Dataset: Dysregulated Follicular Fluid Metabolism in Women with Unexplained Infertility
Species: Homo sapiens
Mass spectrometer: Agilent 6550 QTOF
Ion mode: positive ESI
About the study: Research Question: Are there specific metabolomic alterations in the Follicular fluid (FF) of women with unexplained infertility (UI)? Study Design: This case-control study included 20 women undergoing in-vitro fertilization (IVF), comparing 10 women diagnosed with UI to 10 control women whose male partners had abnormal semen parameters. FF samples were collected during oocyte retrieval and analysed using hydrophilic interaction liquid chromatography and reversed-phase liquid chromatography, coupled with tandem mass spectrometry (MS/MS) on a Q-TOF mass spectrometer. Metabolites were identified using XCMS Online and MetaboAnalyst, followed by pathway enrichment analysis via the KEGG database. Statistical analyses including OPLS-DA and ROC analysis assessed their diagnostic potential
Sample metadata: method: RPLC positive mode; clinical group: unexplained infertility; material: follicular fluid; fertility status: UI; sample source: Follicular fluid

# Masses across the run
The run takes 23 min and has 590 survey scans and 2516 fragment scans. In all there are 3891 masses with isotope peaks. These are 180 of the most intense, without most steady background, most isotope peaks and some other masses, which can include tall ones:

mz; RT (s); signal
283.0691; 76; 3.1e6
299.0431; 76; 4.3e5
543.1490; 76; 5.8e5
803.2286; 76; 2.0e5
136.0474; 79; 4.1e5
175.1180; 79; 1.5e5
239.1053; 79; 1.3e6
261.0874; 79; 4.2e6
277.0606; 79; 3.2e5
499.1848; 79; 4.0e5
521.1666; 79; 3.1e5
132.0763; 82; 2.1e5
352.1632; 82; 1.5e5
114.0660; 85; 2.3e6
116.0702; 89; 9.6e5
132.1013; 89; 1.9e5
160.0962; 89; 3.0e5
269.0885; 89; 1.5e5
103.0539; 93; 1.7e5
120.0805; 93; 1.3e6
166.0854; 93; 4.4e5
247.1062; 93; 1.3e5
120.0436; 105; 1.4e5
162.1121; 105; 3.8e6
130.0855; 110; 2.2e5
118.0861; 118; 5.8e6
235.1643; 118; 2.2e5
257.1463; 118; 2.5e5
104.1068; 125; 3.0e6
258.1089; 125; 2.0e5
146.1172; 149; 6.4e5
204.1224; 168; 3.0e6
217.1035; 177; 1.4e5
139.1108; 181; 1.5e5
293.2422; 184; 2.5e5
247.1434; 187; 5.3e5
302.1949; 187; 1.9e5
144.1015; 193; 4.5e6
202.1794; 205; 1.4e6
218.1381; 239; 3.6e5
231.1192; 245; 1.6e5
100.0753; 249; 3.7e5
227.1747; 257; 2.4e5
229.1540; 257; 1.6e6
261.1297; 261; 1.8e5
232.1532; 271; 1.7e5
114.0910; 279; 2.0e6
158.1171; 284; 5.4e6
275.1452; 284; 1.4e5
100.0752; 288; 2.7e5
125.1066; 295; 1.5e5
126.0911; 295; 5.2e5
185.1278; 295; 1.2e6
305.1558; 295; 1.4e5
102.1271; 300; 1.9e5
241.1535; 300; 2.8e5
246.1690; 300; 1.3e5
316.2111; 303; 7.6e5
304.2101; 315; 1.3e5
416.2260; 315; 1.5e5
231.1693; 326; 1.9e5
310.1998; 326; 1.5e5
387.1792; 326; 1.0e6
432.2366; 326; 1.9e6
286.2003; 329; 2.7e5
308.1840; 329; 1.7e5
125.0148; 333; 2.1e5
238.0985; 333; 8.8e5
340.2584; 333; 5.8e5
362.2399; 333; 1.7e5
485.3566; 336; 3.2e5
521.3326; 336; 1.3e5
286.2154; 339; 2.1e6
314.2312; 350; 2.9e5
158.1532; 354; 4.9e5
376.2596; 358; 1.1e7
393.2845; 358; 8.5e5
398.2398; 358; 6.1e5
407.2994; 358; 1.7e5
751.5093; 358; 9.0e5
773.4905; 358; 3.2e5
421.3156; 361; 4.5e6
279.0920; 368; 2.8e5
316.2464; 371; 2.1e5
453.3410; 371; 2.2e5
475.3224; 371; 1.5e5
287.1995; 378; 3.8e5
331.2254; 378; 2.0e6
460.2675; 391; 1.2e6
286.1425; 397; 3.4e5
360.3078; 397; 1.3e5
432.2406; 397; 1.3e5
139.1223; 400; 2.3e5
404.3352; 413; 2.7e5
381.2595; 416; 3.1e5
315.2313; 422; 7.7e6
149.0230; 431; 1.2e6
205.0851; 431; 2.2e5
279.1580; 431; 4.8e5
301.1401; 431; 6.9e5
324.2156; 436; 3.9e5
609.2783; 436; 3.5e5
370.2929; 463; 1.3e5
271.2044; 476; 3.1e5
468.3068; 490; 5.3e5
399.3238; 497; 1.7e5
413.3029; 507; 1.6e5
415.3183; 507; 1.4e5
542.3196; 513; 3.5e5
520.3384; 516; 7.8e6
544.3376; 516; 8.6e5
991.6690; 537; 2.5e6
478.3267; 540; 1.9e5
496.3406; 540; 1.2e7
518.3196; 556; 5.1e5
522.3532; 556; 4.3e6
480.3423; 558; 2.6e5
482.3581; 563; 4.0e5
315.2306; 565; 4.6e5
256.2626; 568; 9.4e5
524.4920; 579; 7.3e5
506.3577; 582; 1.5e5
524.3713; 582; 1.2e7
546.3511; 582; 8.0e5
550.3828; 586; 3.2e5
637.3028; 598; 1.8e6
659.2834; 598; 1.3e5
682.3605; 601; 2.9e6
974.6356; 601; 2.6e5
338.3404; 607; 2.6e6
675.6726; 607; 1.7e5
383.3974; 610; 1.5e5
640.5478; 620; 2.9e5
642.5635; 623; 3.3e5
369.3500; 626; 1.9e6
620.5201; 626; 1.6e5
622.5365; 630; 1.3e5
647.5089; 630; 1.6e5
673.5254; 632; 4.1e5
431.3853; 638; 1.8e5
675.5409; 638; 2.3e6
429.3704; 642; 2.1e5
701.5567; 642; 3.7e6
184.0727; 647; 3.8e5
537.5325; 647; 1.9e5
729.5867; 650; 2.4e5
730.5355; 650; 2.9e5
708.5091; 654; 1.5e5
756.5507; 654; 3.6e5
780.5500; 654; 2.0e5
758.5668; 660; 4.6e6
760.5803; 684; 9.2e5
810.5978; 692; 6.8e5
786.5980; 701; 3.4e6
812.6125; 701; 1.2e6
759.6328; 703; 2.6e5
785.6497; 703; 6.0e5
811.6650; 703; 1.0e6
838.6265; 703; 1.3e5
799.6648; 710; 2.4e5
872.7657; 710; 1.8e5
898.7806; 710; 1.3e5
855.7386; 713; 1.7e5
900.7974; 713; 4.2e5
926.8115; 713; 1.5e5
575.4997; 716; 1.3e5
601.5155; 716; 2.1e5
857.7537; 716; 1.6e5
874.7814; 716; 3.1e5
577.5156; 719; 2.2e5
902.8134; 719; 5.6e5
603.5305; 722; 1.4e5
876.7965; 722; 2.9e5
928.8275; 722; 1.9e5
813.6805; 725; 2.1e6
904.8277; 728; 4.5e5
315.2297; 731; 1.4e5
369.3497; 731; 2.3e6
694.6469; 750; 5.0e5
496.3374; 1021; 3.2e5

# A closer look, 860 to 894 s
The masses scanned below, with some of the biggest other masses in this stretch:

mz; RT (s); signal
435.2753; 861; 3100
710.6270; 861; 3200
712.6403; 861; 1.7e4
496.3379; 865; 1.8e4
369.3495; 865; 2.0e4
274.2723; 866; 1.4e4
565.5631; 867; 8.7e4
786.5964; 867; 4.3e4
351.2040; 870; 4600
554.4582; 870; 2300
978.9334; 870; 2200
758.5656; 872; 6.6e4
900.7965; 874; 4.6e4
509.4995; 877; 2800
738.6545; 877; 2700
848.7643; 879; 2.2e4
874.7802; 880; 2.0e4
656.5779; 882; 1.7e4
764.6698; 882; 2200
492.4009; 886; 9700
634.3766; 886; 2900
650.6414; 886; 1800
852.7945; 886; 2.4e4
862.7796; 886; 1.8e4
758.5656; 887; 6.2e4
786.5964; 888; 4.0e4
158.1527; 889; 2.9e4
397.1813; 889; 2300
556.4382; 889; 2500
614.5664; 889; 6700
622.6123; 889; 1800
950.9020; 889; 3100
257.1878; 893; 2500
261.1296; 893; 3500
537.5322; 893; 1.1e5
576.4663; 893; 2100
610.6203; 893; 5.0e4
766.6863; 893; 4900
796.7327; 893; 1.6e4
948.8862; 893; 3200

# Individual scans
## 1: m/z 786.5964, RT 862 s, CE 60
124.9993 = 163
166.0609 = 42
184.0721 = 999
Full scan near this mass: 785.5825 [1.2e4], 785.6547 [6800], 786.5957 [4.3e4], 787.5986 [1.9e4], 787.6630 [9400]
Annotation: Lipid: PC 36:2 (C44H84NO8P, [M+H]+).
Peak formulas, by exact mass: 124.9993 C2H6O4P+; 166.0609 C5H13NO3P+; 184.0721 C5H15NO4P+

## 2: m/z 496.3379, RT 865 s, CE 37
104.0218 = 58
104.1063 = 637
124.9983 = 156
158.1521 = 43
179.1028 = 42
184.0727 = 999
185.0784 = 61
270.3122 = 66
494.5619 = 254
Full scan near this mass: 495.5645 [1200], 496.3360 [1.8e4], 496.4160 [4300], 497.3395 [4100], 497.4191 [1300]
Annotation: Lipid: LPC 16:0 (C24H50NO7P, [M+H]+).
Peak formulas, by exact mass: 104.1063 C5H14NO+; 124.9983 C2H6O4P+; 158.1521 C9H20NO+; 184.0727 C5H15NO4P+

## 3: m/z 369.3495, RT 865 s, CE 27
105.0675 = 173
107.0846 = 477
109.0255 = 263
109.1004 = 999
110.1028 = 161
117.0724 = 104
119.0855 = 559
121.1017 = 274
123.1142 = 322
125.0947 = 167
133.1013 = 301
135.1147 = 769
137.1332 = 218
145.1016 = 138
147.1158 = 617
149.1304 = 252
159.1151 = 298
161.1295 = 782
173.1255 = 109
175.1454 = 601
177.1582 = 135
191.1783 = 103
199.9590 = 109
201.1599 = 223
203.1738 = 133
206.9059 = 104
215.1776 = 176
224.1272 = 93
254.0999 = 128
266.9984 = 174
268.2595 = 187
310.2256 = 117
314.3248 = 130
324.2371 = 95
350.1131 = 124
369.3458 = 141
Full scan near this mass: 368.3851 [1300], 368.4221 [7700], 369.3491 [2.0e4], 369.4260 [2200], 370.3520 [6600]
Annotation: Composition C27H45+; not identified further. A better scan would help confirm this.

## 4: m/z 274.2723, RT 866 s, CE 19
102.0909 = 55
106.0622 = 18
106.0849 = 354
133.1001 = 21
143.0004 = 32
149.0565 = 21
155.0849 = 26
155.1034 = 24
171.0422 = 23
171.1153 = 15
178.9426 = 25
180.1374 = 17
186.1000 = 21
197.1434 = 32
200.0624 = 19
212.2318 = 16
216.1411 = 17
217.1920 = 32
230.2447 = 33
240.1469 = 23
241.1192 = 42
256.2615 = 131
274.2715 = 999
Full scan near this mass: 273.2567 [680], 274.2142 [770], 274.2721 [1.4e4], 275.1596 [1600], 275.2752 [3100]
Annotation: Composition C16H36NO2+; not identified further. Estimated probability 0.96.
Peak formulas, by exact mass: 256.2615 C16H34NO+ (H2O lost); 274.2715 precursor

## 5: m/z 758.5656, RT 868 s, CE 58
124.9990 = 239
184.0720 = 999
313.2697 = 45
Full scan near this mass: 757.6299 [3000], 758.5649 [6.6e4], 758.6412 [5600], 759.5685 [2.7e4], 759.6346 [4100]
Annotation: Lipid: PC 34:2 (C42H80NO8P, [M+H]+). Sum composition; the individual chains are not resolved.
Peak formulas, by exact mass: 124.9990 C2H6O4P+; 184.0720 C5H15NO4P+

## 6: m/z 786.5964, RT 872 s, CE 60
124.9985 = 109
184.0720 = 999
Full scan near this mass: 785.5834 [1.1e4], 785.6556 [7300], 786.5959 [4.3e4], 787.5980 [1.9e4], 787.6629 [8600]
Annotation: Fragments are those of a phosphatidylcholine. Mass fits PC 36:2, C44H84NO8P, as [M+H]+.
Peak formulas, by exact mass: 124.9985 C2H6O4P+; 184.0720 C5H15NO4P+

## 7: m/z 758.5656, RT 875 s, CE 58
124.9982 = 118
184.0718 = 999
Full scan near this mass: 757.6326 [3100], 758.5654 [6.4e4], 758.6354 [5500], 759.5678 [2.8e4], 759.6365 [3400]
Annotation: Level 3: PC 34:2 | C42H80NO8P | [M+H]+. Only the total of carbons and double bonds is known.
Peak formulas, by exact mass: 124.9982 C2H6O4P+; 184.0718 C5H15NO4P+

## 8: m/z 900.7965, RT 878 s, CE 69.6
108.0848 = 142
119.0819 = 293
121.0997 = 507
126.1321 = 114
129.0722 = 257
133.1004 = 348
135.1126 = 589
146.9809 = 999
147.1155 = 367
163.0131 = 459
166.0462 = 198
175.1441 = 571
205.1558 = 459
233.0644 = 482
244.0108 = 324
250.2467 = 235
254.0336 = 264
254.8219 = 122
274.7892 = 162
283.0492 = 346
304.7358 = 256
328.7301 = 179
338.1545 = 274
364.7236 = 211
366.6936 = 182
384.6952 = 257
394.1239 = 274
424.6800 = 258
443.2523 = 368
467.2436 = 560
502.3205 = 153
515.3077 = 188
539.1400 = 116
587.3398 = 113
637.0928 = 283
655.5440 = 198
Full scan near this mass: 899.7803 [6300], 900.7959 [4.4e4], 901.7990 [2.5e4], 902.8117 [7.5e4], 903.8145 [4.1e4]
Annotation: Ion formula probably C57H106NO6+. Some main peaks are unassigned, so the spectrum may be mixed.

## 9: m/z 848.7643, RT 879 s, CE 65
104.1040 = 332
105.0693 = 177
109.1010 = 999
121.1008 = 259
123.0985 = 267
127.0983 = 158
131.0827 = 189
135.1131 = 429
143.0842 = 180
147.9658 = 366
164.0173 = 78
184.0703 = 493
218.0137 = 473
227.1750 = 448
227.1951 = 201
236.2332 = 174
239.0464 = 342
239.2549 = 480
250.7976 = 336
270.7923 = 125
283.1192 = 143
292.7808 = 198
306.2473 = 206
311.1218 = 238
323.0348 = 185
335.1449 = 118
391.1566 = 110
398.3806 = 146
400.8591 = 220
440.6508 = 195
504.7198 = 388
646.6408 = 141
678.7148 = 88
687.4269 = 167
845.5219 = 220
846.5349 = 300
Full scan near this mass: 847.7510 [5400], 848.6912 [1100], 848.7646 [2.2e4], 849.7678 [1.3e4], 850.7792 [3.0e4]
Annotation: Fragments with one fitting formula: 143.0842 C11H11+, 121.1008 C9H13+, 109.1010 C8H13+, 105.0693 C8H9+.

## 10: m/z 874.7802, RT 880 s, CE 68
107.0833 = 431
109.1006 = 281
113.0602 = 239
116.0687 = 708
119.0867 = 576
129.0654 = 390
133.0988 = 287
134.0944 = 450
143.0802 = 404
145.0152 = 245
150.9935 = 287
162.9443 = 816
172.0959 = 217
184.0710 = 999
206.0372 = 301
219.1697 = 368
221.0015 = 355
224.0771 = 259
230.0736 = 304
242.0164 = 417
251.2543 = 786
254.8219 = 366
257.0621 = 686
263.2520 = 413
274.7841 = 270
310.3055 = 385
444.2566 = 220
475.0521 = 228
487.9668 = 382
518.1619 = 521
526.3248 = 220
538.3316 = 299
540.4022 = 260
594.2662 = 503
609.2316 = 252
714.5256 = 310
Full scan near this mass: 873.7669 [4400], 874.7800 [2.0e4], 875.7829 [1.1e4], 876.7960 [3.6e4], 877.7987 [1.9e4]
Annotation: Fragments with one fitting formula: 172.0959 C8H14NO3+, 143.0802 C6H11N2O2+, 129.0654 C5H9N2O2+, 109.1006 C8H13+.

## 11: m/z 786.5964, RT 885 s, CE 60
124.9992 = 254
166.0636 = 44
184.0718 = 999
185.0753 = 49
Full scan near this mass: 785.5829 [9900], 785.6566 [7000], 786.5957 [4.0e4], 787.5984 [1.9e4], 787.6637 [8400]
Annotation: Level 3: PC 36:2 | C44H84NO8P | [M+H]+. Only the total of carbons and double bonds is known.
Peak formulas, by exact mass: 124.9992 C2H6O4P+; 166.0636 C12H8N+; 184.0718 C5H15NO4P+

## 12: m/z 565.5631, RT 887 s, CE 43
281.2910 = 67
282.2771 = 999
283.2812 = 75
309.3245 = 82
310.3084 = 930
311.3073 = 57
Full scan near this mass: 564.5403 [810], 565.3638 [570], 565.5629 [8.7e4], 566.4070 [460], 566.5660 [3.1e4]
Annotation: Ion formula probably C36H73N2O2+. This spectrum alone may not be enough to confirm it. Estimated probability 0.83.
Peak formulas, by exact mass: 282.2771 C18H36NO+; 309.3245 C20H41N2+; 310.3084 C20H40NO+
Chance of each structure for C36H72N2O2 [M+H]+: N-[2-(hexadecanoylamino)ethyl]octadecanamide, CCCCCCCCCCCCCCCCCC(=O)NCCNC(=O)CCCCCCCCCCCCCCC, p=0.11; CCCCCCCCCCCCCCCC(=O)NCCN(CC)C(=O)CCCCCCCCCCCCCCC (in silico), p=0.05; something else, p=0.84

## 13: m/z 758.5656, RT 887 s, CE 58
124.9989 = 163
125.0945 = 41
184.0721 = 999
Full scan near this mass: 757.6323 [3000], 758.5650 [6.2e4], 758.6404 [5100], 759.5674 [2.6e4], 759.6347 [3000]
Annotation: Fragments are those of a phosphatidylcholine. Mass fits PC 34:2, C42H80NO8P, as [M+H]+.
Peak formulas, by exact mass: 124.9989 C2H6O4P+; 125.0945 C8H13O+; 184.0721 C5H15NO4P+

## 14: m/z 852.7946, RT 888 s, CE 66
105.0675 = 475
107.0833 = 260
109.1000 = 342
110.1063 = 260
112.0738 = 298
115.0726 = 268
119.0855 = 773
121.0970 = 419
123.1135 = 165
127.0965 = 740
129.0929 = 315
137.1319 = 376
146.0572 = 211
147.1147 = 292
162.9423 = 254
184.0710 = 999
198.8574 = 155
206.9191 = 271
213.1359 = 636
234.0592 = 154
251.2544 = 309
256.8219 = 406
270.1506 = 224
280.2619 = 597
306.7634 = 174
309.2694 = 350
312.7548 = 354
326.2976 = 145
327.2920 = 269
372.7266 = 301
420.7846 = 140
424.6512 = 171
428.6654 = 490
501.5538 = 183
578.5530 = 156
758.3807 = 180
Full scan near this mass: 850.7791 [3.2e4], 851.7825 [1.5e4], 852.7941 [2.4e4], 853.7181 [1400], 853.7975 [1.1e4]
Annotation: Fragments with one fitting formula: 137.1319 C10H17+, 127.0965 C5H11N4+, 121.0970 C4H13N2O2+, 119.0855 C9H11+, 109.1000 C8H13+.

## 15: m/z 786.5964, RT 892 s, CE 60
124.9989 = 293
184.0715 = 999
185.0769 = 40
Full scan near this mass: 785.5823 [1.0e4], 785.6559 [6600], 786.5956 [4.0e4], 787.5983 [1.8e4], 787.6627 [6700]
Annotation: phosphatidylcholine; PC 36:2; C44H84NO8P; [M+H]+. Only the total of carbons and double bonds is known.
Peak formulas, by exact mass: 124.9989 C2H6O4P+; 184.0715 C5H15NO4P+

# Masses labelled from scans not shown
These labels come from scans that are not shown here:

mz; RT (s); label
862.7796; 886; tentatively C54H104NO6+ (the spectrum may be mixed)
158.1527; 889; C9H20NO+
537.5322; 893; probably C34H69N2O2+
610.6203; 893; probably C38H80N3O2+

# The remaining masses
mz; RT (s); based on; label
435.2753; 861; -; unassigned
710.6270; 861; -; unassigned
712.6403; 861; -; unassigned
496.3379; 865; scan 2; LPC 16:0, C24H50NO7P [M+H]+
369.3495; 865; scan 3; probably C27H45+
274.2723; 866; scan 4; C16H36NO2+
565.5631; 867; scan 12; tentatively C36H73N2O2+
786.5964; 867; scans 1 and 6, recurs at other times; PC 36:2, C44H84NO8P [M+H]+ (perhaps background, or a peak's tail)
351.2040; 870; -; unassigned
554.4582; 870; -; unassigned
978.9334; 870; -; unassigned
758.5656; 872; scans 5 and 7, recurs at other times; PC 34:2, C42H80NO8P [M+H]+ (perhaps background, or a peak's tail)
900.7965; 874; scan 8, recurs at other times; tentatively C57H106NO6+ (the spectrum may be mixed) (perhaps background, or a peak's tail)
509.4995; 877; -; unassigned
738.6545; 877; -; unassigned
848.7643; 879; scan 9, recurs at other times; unassigned (perhaps background, or a peak's tail)
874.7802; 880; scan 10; unassigned
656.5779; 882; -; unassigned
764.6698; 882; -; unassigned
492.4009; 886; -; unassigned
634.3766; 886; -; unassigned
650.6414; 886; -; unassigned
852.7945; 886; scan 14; unassigned
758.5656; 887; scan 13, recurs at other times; PC 34:2, C42H80NO8P [M+H]+ (perhaps background, or a peak's tail)
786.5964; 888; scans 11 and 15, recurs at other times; PC 36:2, C44H84NO8P [M+H]+ (perhaps background, or a peak's tail)
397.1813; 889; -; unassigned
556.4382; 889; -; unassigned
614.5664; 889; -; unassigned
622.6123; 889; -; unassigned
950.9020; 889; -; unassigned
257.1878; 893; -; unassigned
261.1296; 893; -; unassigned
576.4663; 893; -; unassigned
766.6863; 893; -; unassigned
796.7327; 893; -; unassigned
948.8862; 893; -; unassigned